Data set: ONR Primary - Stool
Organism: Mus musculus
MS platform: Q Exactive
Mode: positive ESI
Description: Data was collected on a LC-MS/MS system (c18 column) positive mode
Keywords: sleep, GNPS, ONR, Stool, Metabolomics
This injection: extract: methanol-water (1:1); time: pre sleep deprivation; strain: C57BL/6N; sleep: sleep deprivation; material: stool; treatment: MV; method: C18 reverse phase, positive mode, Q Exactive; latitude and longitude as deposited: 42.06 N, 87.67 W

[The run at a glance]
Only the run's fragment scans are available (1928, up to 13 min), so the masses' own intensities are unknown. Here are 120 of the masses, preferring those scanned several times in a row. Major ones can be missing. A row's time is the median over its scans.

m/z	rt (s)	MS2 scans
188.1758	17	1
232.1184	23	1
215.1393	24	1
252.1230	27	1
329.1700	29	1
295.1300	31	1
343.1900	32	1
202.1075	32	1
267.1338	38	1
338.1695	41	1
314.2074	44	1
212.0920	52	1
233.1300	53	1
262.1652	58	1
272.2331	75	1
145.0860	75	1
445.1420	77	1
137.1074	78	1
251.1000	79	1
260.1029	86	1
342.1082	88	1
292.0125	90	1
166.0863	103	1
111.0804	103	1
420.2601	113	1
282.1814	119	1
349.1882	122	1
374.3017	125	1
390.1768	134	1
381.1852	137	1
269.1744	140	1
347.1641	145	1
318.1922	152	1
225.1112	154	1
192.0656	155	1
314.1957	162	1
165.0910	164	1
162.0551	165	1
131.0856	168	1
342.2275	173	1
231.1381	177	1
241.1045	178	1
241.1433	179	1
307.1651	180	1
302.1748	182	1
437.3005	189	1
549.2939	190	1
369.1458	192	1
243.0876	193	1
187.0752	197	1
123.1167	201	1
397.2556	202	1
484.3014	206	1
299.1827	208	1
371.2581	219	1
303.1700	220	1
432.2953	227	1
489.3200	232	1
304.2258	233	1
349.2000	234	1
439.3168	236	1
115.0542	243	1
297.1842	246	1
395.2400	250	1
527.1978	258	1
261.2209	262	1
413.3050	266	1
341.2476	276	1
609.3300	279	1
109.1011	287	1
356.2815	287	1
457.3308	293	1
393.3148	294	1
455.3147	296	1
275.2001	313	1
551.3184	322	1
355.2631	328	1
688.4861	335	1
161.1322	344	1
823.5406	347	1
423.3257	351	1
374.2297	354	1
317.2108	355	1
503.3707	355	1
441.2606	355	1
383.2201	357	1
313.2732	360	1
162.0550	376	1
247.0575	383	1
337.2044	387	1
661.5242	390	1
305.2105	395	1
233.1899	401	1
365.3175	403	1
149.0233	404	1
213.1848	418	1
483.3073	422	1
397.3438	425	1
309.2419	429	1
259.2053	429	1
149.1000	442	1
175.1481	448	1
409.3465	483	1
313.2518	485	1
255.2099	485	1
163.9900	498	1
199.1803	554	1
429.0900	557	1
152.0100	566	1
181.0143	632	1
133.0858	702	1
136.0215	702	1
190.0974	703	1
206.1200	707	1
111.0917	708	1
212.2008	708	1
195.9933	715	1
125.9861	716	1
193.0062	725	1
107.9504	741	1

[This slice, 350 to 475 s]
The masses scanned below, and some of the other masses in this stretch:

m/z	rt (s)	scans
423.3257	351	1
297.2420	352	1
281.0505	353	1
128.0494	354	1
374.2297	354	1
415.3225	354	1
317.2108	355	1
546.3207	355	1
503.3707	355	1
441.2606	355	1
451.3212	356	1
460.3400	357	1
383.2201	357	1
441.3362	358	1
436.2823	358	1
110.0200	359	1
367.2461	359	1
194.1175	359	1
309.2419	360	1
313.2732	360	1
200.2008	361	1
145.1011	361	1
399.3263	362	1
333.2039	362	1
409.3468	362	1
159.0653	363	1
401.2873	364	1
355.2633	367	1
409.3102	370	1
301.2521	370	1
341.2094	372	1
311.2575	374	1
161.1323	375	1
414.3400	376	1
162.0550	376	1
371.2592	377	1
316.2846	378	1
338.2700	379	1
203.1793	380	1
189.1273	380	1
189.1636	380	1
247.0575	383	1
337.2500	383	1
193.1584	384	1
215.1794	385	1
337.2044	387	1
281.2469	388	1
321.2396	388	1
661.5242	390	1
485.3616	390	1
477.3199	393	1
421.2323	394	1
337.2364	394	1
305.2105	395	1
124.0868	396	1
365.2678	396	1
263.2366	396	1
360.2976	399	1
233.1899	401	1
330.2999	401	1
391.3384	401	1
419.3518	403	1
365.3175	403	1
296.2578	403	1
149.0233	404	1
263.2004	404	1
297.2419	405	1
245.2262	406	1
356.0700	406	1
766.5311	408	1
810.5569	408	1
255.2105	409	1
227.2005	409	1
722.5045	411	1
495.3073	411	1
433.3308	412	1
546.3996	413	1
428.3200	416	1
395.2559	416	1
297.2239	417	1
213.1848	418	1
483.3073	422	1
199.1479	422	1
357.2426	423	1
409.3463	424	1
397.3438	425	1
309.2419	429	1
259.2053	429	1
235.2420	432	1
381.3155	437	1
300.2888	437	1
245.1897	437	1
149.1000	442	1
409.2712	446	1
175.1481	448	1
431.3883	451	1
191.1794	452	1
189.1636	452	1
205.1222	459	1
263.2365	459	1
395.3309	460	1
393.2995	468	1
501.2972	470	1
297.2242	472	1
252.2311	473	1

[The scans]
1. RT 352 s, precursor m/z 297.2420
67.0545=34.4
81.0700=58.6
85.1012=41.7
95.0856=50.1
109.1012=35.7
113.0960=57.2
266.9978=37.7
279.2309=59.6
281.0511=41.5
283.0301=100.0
Composition C18H33O3+; not identified further. (p = 1.00).
Peaks: 67.0545 C5H7+; 81.0700 C6H9+; 85.1012 C6H13+; 95.0856 C7H11+; 109.1012 C8H13+; 113.0960 C7H13O+; 279.2309 C18H31O2+ (H2O lost)

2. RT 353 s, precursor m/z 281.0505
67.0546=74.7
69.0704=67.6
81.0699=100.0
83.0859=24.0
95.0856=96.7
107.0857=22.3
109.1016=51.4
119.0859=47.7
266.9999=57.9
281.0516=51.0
Likely siloxane background ion. A better scan would help confirm this. (p = 0.93)

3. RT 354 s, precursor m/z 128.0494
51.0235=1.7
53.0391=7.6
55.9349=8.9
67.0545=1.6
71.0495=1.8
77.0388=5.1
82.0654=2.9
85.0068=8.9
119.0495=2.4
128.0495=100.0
Ion formula probably C9H6N+. This ion alone may not settle the call.

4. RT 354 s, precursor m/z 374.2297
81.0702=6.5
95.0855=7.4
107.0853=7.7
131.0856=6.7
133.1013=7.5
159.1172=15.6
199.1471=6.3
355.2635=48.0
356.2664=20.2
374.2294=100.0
Composition C20H33NNaO4+; not identified further. This ion alone may not settle the call.

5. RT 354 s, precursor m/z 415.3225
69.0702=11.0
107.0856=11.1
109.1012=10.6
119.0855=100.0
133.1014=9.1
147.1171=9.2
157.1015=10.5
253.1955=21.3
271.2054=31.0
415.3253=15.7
[M+H]+ of C27H42O3; best candidate, uncertain: diosgenin, CC1CCC2(OC1)OC1CC3C4CC=C5CC(O)CCC5(C)C4CCC3(C)C1C2C. (p = 0.61). Class: Prenol lipids.
Peaks: 69.0702 C5H9+; 107.0856 C8H11+; 109.1012 C8H13+; 119.0855 C9H11+; 133.1014 C10H13+; 147.1171 C11H15+; 157.1015 C12H13+; 253.1955 C19H25+; 271.2054 C19H27O+; 415.3253 C27H43O3+ precursor
Possible structures for C27H42O3 [M+H]+ (probability): diosgenin, CC1CCC2(OC1)OC1CC3C4CC=C5CC(O)CCC5(C)C4CCC3(C)C1C2C 61%; CC1CCC2(OC1)OC1CC3C4CC(O)C5CC=CCC5(C)C4CCC3(C)C1C2C 9%; CC1CCC2(OC1)OC1CC3C4CC=C5CC(O)CCC5(C)C4CCC3C1(C)C2C 6%; CC1CCC2(OC1)OC1C(O)C3C4CCC5CC=CCC5(C)C4CCC3(C)C1C2C 4%; other 20%

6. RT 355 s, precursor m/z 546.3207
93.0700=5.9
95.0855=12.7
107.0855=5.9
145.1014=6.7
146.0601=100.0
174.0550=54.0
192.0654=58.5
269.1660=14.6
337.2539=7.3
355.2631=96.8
Ion formula probably C34H44NO5+. This ion alone may not settle the call. (p = 0.79).
Peaks: 93.0700 C7H9+; 95.0855 C7H11+; 107.0855 C8H11+; 145.1014 C11H13+; 146.0601 C9H8NO+; 174.0550 C10H8NO2+; 192.0654 C10H10NO3+; 337.2539 C24H33O+; 355.2631 C24H35O2+

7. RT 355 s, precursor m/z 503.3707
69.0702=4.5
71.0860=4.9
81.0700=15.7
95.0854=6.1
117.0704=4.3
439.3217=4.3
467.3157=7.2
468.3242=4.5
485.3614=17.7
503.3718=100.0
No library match. No confident formula. Precursor loses H2O to 485.3614. Low-mass fragments fit 117.0704 C9H9+, 95.0854 C7H11+, 81.0700 C6H9+, 71.0860 C5H11+, 69.0702 C5H9+.

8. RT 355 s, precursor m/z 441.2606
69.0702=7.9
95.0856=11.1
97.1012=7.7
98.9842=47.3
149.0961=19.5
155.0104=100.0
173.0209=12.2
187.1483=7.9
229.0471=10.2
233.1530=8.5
Tentatively the lipid LPG O-14:1 (C20H41O8P, [M+H]+). (p = 0.61).
Peaks: 69.0702 C5H9+; 95.0856 C7H11+; 97.1012 C7H13+; 98.9842 H4O4P+; 149.0961 C10H13O+; 155.0104 C3H8O5P+; 173.0209 C3H10O6P+; 187.1483 C14H19+; 229.0471 C6H14O7P+; 233.1530 C15H21O2+

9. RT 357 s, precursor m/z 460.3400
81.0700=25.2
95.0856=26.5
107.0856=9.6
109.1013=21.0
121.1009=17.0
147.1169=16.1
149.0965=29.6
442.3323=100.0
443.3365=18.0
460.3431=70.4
Composition C28H46NO4+; not identified further. (p = 0.99).
Peaks: 81.0700 C6H9+; 95.0856 C7H11+; 107.0856 C8H11+; 109.1013 C8H13+; 121.1009 C9H13+; 147.1169 C11H15+; 149.0965 C10H13O+; 442.3323 C28H44NO3+ (H2O lost); 460.3431 C28H46NO4+ precursor

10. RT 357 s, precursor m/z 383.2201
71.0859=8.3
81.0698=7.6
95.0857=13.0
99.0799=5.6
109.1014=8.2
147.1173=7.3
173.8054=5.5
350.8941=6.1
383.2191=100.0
Ion formula probably C22H32NaO4+. This ion alone may not settle the call. (p = 0.77).
Peaks: 71.0859 C5H11+; 81.0698 C6H9+; 95.0857 C7H11+; 99.0799 C6H11O+; 109.1014 C8H13+; 147.1173 C11H15+; 383.2191 C22H32NaO4+ precursor

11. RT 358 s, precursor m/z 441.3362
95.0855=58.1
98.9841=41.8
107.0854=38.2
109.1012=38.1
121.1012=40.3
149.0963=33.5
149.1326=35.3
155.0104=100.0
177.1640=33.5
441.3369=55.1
Composition C29H45O3+; not identified further. A better scan would help confirm this. (p = 0.97).
Peaks: 95.0855 C7H11+; 107.0854 C8H11+; 109.1012 C8H13+; 121.1012 C9H13+; 149.0963 C10H13O+; 149.1326 C11H17+; 177.1640 C13H21+; 441.3369 C29H45O3+ precursor
Possible structures for C29H44O3 [M+H]+ (probability): Akebonic Acid, C=C1CCC2(C(=O)O)CCC3(C)C(=CCC4C5(C)CCC(O)C(C)(C)C5CCC43C)C2C1 11%; other 89%

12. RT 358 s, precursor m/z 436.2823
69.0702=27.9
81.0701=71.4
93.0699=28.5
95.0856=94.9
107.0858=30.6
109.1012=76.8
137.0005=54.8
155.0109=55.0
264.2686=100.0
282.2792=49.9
Tentatively the lipid LPE O-16:2 (C21H42NO6P, [M+H]+). A better scan would help confirm this. (p = 0.62).
Peaks: 69.0702 C5H9+; 81.0701 C6H9+; 93.0699 C7H9+; 95.0856 C7H11+; 107.0858 C8H11+; 109.1012 C8H13+; 137.0005 C3H6O4P+; 155.0109 C3H8O5P+; 264.2686 C18H34N+; 282.2792 C18H36NO+

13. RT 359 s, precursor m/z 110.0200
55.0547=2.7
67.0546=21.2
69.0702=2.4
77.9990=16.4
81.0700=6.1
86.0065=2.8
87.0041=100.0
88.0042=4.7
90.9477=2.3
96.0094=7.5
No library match. No confident formula.

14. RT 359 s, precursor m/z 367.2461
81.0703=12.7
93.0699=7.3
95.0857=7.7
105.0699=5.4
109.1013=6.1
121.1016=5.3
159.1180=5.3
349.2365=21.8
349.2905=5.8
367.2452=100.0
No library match. Formula candidates: C21H35O5+ 0.88. If C21H35O5+: peaks explained: 349.2365 C21H33O4+, 121.1016 C9H13+, 109.1013 C8H13+, 105.0699 C8H9+, 95.0857 C7H11+, 93.0699 C7H9+, 81.0703 C6H9+. Precursor loses H2O to 349.2365.

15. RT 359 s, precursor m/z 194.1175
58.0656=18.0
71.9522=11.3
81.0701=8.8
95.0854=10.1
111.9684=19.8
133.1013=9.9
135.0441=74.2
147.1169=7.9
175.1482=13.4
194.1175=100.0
C11H16NO2+; most likely C11H15NO2 as [M+H]+. No structure assigned. (p = 0.79).
Peaks: 58.0656 C3H8N+; 81.0701 C6H9+; 95.0854 C7H11+ (C4H5NO2 lost); 133.1013 C10H13+ (CH3NO2 lost); 135.0441 C8H7O2+ (C3H9N lost); 194.1175 C11H16NO2+ precursor

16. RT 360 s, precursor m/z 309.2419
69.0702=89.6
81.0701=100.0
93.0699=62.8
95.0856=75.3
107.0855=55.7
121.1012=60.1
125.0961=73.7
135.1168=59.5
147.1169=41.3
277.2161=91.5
Tentatively the lipid FA 18:3;O methyl ester (C19H32O3, [M+H]+). (p = 0.63).
Peaks: 69.0702 C5H9+; 81.0701 C6H9+; 93.0699 C7H9+; 95.0856 C7H11+; 107.0855 C8H11+; 121.1012 C9H13+; 125.0961 C8H13O+; 135.1168 C10H15+; 147.1169 C11H15+; 277.2161 C18H29O2+ (CH4O lost)

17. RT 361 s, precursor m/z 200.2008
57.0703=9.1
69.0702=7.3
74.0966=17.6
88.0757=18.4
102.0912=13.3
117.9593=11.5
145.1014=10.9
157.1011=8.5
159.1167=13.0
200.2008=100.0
C12H26NO+; most likely C12H25NO as [M+H]+. No structure assigned. (p = 0.90). Class: Fatty Acyls.
Peaks: 57.0703 C4H9+; 69.0702 C5H9+; 74.0966 C4H12N+; 88.0757 C4H10NO+; 102.0912 C5H12NO+ (C7H14 lost); 200.2008 C12H26NO+ precursor
Possible structures for C12H25NO [M+H]+ (probability): Dodecanamide, CCCCCCCCCCCC(N)=O 38%; N,N-Dimethyldecanamide, CCCCCCCCCC(=O)N(C)C 6%; other 56%

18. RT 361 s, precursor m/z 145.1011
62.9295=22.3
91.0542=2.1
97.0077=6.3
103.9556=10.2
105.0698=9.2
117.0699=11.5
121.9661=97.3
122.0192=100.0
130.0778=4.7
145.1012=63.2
Ion formula probably C11H13+. May be an in-source fragment. Much of the strong signal is not assigned to this ion.

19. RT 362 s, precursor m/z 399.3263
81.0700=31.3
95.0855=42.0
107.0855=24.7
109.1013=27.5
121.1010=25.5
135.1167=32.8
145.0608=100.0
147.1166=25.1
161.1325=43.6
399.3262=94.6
Composition C27H43O2+; not identified further. (p = 1.00). Class: Steroids and steroid derivatives.
Peaks: 81.0700 C6H9+; 95.0855 C7H11+; 107.0855 C8H11+; 109.1013 C8H13+; 121.1010 C9H13+; 135.1167 C10H15+; 147.1166 C11H15+; 161.1325 C12H17+; 399.3262 C27H43O2+ precursor
Possible structures (probability): 3beta,7beta-Dihydroxy-5beta-cholestan-26-oic acid, CC(CCCC(C)C1CCC2C3C(O)CC4CC(O)CCC4(C)C3CCC12C)C(=O)O as [M+H-2H2O]+ 11%; 3-hydroxy-5-cholestenoic acid, CC(CCCC(C)C1CCC2C3CC=C4CC(O)CCC4(C)C3CCC12C)C(=O)O as [M+H-H2O]+ 10%; other 79%

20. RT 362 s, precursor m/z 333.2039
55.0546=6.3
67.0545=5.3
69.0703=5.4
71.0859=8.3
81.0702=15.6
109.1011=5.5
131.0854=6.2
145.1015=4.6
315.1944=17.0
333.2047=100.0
C18H30NaO4+; most likely C18H30O4 as [M+Na]+. No structure assigned. A better scan would help confirm this. (p = 0.90).
Peaks: 55.0546 C4H7+; 67.0545 C5H7+; 69.0703 C5H9+; 71.0859 C5H11+; 81.0702 C6H9+; 109.1011 C8H13+; 131.0854 C10H11+; 145.1015 C11H13+; 315.1944 C18H28NaO3+ (H2O lost); 333.2047 C18H30NaO4+ precursor

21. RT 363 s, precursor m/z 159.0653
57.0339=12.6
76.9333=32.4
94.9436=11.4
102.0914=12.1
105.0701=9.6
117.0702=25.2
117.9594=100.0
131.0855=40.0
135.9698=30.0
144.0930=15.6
Likely inorganic or metal-containing ion. A better scan would help confirm this. (p = 0.78)

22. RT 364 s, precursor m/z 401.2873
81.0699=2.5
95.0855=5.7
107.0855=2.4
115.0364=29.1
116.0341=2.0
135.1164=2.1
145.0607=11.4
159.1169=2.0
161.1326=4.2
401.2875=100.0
C20H42NaO6+; most likely C20H42O6 as [M+Na]+. No structure assigned. A better scan would help confirm this. (p = 0.79).
Peaks: 81.0699 C6H9+; 95.0855 C7H11+; 107.0855 C8H11+; 115.0364 C3H8NaO3+; 135.1164 C10H15+; 159.1169 C12H15+; 161.1326 C12H17+; 401.2875 C20H42NaO6+ precursor

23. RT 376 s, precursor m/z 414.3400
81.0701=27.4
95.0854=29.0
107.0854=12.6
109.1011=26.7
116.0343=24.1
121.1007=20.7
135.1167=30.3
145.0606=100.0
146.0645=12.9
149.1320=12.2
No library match. No confident formula. Low-mass fragments fit 149.1320 C11H17+, 145.0606 C5H9N2O3+, 135.1167 C10H15+, 121.1007 C9H13+, 116.0343 C4H6NO3+, 109.1011 C8H13+, 107.0854 C8H11+, 95.0854 C7H11+, 81.0701 C6H9+.

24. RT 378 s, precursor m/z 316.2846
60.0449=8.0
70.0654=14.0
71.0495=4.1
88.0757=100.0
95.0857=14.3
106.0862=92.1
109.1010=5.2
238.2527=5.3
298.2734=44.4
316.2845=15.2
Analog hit: Thr-C14:0 | CCCCCCCCCCCCCC(=O)NC(C(=O)O)C(C)O | [M+H]+ | delta -13.9793 | +H2 -O. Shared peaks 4, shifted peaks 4. So [M+H]+ of C18H37NO3. The link is tentative.
Peaks: 70.0654 C4H8N+; 88.0757 C4H10NO+; 95.0857 C7H11+; 106.0862 C4H12NO2+; 109.1010 C8H13+; 298.2734 C18H36NO2+ (H2O lost); 316.2845 C18H38NO3+ precursor

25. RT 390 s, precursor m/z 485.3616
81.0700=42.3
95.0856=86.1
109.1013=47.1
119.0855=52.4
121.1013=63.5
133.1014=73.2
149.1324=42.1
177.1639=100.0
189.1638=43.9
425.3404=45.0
Composition C31H49O4+; not identified further. (p = 1.00). Class: Prenol lipids.
Peaks: 81.0700 C6H9+; 95.0856 C7H11+; 109.1013 C8H13+; 119.0855 C9H11+; 121.1013 C9H13+; 133.1014 C10H13+; 149.1324 C11H17+; 177.1639 C13H21+; 189.1638 C14H21+; 425.3404 C29H45O2+ (C2H4O2 lost)

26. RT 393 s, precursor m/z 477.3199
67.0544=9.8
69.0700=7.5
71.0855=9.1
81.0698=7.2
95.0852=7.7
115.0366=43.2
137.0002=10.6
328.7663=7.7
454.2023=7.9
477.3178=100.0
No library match. No confident formula. Low-mass fragments fit 95.0852 C7H11+, 81.0698 C6H9+, 71.0855 C5H11+, 69.0700 C5H9+, 67.0544 C5H7+.

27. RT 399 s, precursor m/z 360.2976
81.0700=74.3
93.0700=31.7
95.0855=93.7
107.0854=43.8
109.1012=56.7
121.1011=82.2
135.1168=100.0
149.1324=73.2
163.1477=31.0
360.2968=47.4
[M+H-H2O]+ of C24H40O3; a weak lead is Lithocholic acid, CC(CCC(=O)O)C1CCC2C3CCC4CC(O)CCC4(C)C3CCC12C or something close to it. The selected precursor is its M+1 isotope peak. (p = 0.68)

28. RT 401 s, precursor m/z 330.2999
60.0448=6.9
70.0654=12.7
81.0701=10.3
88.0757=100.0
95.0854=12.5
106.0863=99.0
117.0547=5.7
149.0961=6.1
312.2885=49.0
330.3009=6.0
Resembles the [M+H]+ spectrum of Thr-C15:0 (CCCCCCCCCCCCCCC(=O)NC(C(=O)O)C(C)O, m/z 344.2795); the precursor differs by +H2 -O. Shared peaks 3, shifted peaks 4. Ion C19H40NO3+, neutral C19H39NO3. Reads as a carbonyl reduced to CH2. The formula is firmer than the structure.
Peaks: 70.0654 C4H8N+; 81.0701 C6H9+; 88.0757 C4H10NO+; 95.0854 C7H11+; 106.0863 C4H12NO2+; 312.2885 C19H38NO2+ (H2O lost); 330.3009 C19H40NO3+ precursor

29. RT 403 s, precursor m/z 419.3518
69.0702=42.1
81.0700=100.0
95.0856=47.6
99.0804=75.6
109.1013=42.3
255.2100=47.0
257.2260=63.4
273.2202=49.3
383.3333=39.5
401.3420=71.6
Composition C27H47O3+; not identified further. (p = 1.00). Class: Steroids and steroid derivatives.
Peaks: 69.0702 C5H9+; 81.0700 C6H9+; 95.0856 C7H11+; 99.0804 C6H11O+; 109.1013 C8H13+; 257.2260 C19H29+; 273.2202 C19H29O+; 401.3420 C27H45O2+ (H2O lost)

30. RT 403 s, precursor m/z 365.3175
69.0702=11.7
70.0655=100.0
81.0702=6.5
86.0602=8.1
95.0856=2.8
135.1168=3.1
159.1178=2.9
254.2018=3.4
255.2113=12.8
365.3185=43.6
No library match. Formula candidates: C22H41N2O2+ 0.14. Low-mass fragments fit 86.0602 C4H8NO+, 81.0702 C6H9+, 70.0655 C4H8N+, 69.0702 C5H9+. Possible markers: 70.0655 (proline immonium).

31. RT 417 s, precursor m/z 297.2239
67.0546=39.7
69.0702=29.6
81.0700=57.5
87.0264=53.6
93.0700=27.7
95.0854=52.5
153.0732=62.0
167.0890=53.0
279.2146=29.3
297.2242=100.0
Best formula C18H32OS as [M+H]+; not identified further.
Peaks: 67.0546 C5H7+; 69.0702 C5H9+; 81.0700 C6H9+; 87.0264 C4H7S+; 93.0700 C7H9+; 95.0854 C7H11+; 153.0732 C9H13S+; 167.0890 C10H15S+; 279.2146 C18H31S+ (H2O lost); 297.2242 C18H33OS+ precursor

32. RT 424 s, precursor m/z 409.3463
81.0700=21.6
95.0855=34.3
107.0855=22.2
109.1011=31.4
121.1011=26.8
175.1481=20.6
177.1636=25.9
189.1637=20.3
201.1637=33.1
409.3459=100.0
Level 3: related to the [M+H-H2O]+ ion of 3-Hydroxy-11-ursen-28,13-olide, CC1CCC23CCC4(C)C5(C)CCC6C(C)(C)C(O)CCC6(C)C5C=CC4(OC2=O)C3C1C, with -CO (-27.9949 Da). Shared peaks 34, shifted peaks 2. Ion formula C29H45O+. The link is tentative.
Peaks: 81.0700 C6H9+; 95.0855 C7H11+; 107.0855 C8H11+; 109.1011 C8H13+; 121.1011 C9H13+; 175.1481 C13H19+; 177.1636 C13H21+; 189.1637 C14H21+; 201.1637 C15H21+; 409.3459 C29H45O+ precursor

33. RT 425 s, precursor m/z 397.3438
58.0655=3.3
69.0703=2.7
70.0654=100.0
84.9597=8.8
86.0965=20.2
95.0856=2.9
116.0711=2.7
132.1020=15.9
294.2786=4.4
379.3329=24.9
C23H45N2O3+; most likely C23H44N2O3 as [M+H]+. No structure assigned. (p = 0.76). Class: Carboxylic acids and derivatives.
Peaks: 70.0654 C4H8N+; 86.0965 C5H12N+; 132.1020 C6H14NO2+; 294.2786 C19H36NO+; 379.3329 C23H43N2O2+ (H2O lost)

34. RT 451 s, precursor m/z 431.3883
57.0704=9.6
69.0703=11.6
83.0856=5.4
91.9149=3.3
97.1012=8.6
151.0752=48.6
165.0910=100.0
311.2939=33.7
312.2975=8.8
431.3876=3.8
C29H51O2+; most likely C29H50O2 as [M+H]+. No structure assigned. (p = 0.94). Class: Prenol lipids.
Peaks: 57.0704 C4H9+; 69.0703 C5H9+; 83.0856 C6H11+; 97.1012 C7H13+; 151.0752 C9H11O2+; 165.0910 C10H13O2+; 311.2939 C20H39O2+; 431.3876 C29H51O2+ precursor

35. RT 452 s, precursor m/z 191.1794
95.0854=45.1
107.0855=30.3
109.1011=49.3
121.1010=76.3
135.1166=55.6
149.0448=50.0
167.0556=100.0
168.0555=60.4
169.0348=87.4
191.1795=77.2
Ion formula probably C14H23+.

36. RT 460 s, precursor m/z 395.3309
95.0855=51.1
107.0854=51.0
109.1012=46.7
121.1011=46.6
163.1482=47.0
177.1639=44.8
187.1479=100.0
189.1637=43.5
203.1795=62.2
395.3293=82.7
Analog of 17(21)-Hopen-6-one (CC(C)C1=C2CCC3(C)C(CCC4C5(C)CCCC(C)(C)C5C(=O)CC43C)C2(C)CC1); mass difference -30.0470, -C2H6. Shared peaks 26, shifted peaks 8. So [M+H]+ of C28H42O. Treat the relationship as a lead only.
Peaks: 95.0855 C7H11+; 107.0854 C8H11+; 109.1012 C8H13+; 121.1011 C9H13+; 163.1482 C12H19+; 177.1639 C13H21+; 187.1479 C14H19+; 189.1637 C14H21+; 203.1795 C15H23+; 395.3293 C28H43O+ precursor

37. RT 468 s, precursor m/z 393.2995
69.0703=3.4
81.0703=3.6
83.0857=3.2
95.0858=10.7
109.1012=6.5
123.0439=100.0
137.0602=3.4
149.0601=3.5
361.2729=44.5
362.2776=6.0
C24H41O4+; most likely C24H40O4 as [M+H]+. No structure assigned. (p = 0.91).
Peaks: 95.0858 C7H11+; 109.1012 C8H13+; 123.0439 C7H7O2+; 361.2729 C23H37O3+ (CH4O lost)
Possible structures for C24H40O4 [M+H]+ (probability): COC(=O)CCCCCCCCCCCCCCCCc1cc(O)cc(O)c1 (in silico) 13%; other 87%

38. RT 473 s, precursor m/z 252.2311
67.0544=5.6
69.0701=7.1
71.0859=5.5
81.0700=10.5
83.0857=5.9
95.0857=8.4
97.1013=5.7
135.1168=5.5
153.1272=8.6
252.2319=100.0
Composition C16H30NO+; not identified further. (p = 0.99).
Peaks: 67.0544 C5H7+; 69.0701 C5H9+; 71.0859 C5H11+; 81.0700 C6H9+; 83.0857 C6H11+; 95.0857 C7H11+; 97.1013 C7H13+; 135.1168 C10H15+; 153.1272 C10H17O+ (C6H13N lost); 252.2319 C16H30NO+ precursor

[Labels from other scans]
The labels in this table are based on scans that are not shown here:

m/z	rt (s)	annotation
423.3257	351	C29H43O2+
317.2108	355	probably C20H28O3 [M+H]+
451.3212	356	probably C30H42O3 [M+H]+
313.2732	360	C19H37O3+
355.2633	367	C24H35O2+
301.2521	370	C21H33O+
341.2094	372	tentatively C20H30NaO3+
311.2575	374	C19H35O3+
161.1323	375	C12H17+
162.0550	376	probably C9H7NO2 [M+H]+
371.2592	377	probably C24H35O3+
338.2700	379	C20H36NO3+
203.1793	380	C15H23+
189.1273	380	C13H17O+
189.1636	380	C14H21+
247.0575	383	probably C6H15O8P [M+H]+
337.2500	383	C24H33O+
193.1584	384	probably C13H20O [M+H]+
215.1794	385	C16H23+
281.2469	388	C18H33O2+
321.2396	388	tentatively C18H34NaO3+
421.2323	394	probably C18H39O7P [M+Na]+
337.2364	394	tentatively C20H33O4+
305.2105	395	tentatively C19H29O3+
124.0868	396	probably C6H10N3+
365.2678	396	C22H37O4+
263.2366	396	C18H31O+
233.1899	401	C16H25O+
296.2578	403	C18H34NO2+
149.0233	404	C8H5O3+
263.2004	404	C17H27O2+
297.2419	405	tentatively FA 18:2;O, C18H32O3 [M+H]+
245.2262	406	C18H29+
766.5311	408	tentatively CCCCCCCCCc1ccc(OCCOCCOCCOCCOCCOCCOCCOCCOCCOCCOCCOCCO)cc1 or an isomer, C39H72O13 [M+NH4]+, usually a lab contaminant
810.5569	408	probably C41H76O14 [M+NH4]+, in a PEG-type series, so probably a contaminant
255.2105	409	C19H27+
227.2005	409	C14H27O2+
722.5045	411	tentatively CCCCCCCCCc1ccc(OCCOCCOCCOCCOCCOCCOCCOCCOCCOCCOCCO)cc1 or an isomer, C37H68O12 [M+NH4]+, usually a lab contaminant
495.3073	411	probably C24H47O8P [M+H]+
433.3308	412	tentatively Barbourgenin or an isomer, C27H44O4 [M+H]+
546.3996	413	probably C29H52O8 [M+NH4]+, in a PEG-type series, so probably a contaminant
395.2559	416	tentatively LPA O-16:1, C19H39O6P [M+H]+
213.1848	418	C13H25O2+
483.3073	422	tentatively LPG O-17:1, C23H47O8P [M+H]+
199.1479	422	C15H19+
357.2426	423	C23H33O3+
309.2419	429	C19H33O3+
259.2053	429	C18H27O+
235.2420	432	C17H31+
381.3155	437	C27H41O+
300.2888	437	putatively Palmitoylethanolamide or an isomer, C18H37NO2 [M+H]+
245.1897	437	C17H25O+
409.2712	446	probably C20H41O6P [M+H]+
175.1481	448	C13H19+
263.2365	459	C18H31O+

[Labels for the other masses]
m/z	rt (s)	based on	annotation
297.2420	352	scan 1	C18H33O3+
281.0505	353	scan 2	probably a siloxane background ion
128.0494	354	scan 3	tentatively C9H6N+
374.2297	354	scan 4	probably C20H33NNaO4+
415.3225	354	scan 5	tentatively diosgenin, C27H42O3 [M+H]+
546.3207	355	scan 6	tentatively C34H44NO5+
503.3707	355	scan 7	not assigned
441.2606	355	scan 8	tentatively LPG O-14:1, C20H41O8P [M+H]+
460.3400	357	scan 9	C28H46NO4+
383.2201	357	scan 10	tentatively C22H32NaO4+
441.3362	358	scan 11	probably C29H45O3+
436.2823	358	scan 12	tentatively LPE O-16:2, C21H42NO6P [M+H]+
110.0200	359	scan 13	not assigned
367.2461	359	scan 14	not assigned
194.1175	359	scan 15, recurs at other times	probably C11H15NO2 [M+H]+ (perhaps background, or a peak's tail)
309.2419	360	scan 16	tentatively FA 18:3;O methyl ester, C19H32O3 [M+H]+
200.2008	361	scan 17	probably C12H25NO [M+H]+
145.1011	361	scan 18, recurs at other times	tentatively C11H13+ (the spectrum may be mixed) (perhaps background, or a peak's tail)
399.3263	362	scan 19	C27H43O2+
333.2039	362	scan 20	probably C18H30O4 [M+Na]+
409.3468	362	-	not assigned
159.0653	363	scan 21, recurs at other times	probably an inorganic or metal-containing ion (perhaps background, or a peak's tail)
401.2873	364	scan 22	probably C20H42O6 [M+Na]+
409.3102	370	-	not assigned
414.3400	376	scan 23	not assigned
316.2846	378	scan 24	probably C18H37NO3 [M+H]+
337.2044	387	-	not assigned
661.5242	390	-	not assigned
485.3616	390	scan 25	C31H49O4+
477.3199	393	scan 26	not assigned
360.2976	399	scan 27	perhaps an isotope peak of C24H39O2+
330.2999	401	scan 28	probably C19H39NO3 [M+H]+
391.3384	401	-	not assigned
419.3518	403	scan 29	C27H47O3+
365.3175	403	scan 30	not assigned
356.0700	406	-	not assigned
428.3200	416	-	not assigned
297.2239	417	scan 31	probably C18H32OS [M+H]+
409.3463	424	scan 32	C29H45O+
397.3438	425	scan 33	probably C23H44N2O3 [M+H]+
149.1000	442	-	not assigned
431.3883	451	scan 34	probably C29H50O2 [M+H]+
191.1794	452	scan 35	tentatively C14H23+
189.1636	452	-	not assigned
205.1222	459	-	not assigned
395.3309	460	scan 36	probably C28H42O [M+H]+
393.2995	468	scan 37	probably C24H40O4 [M+H]+
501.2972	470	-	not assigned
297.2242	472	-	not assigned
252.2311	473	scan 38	C16H30NO+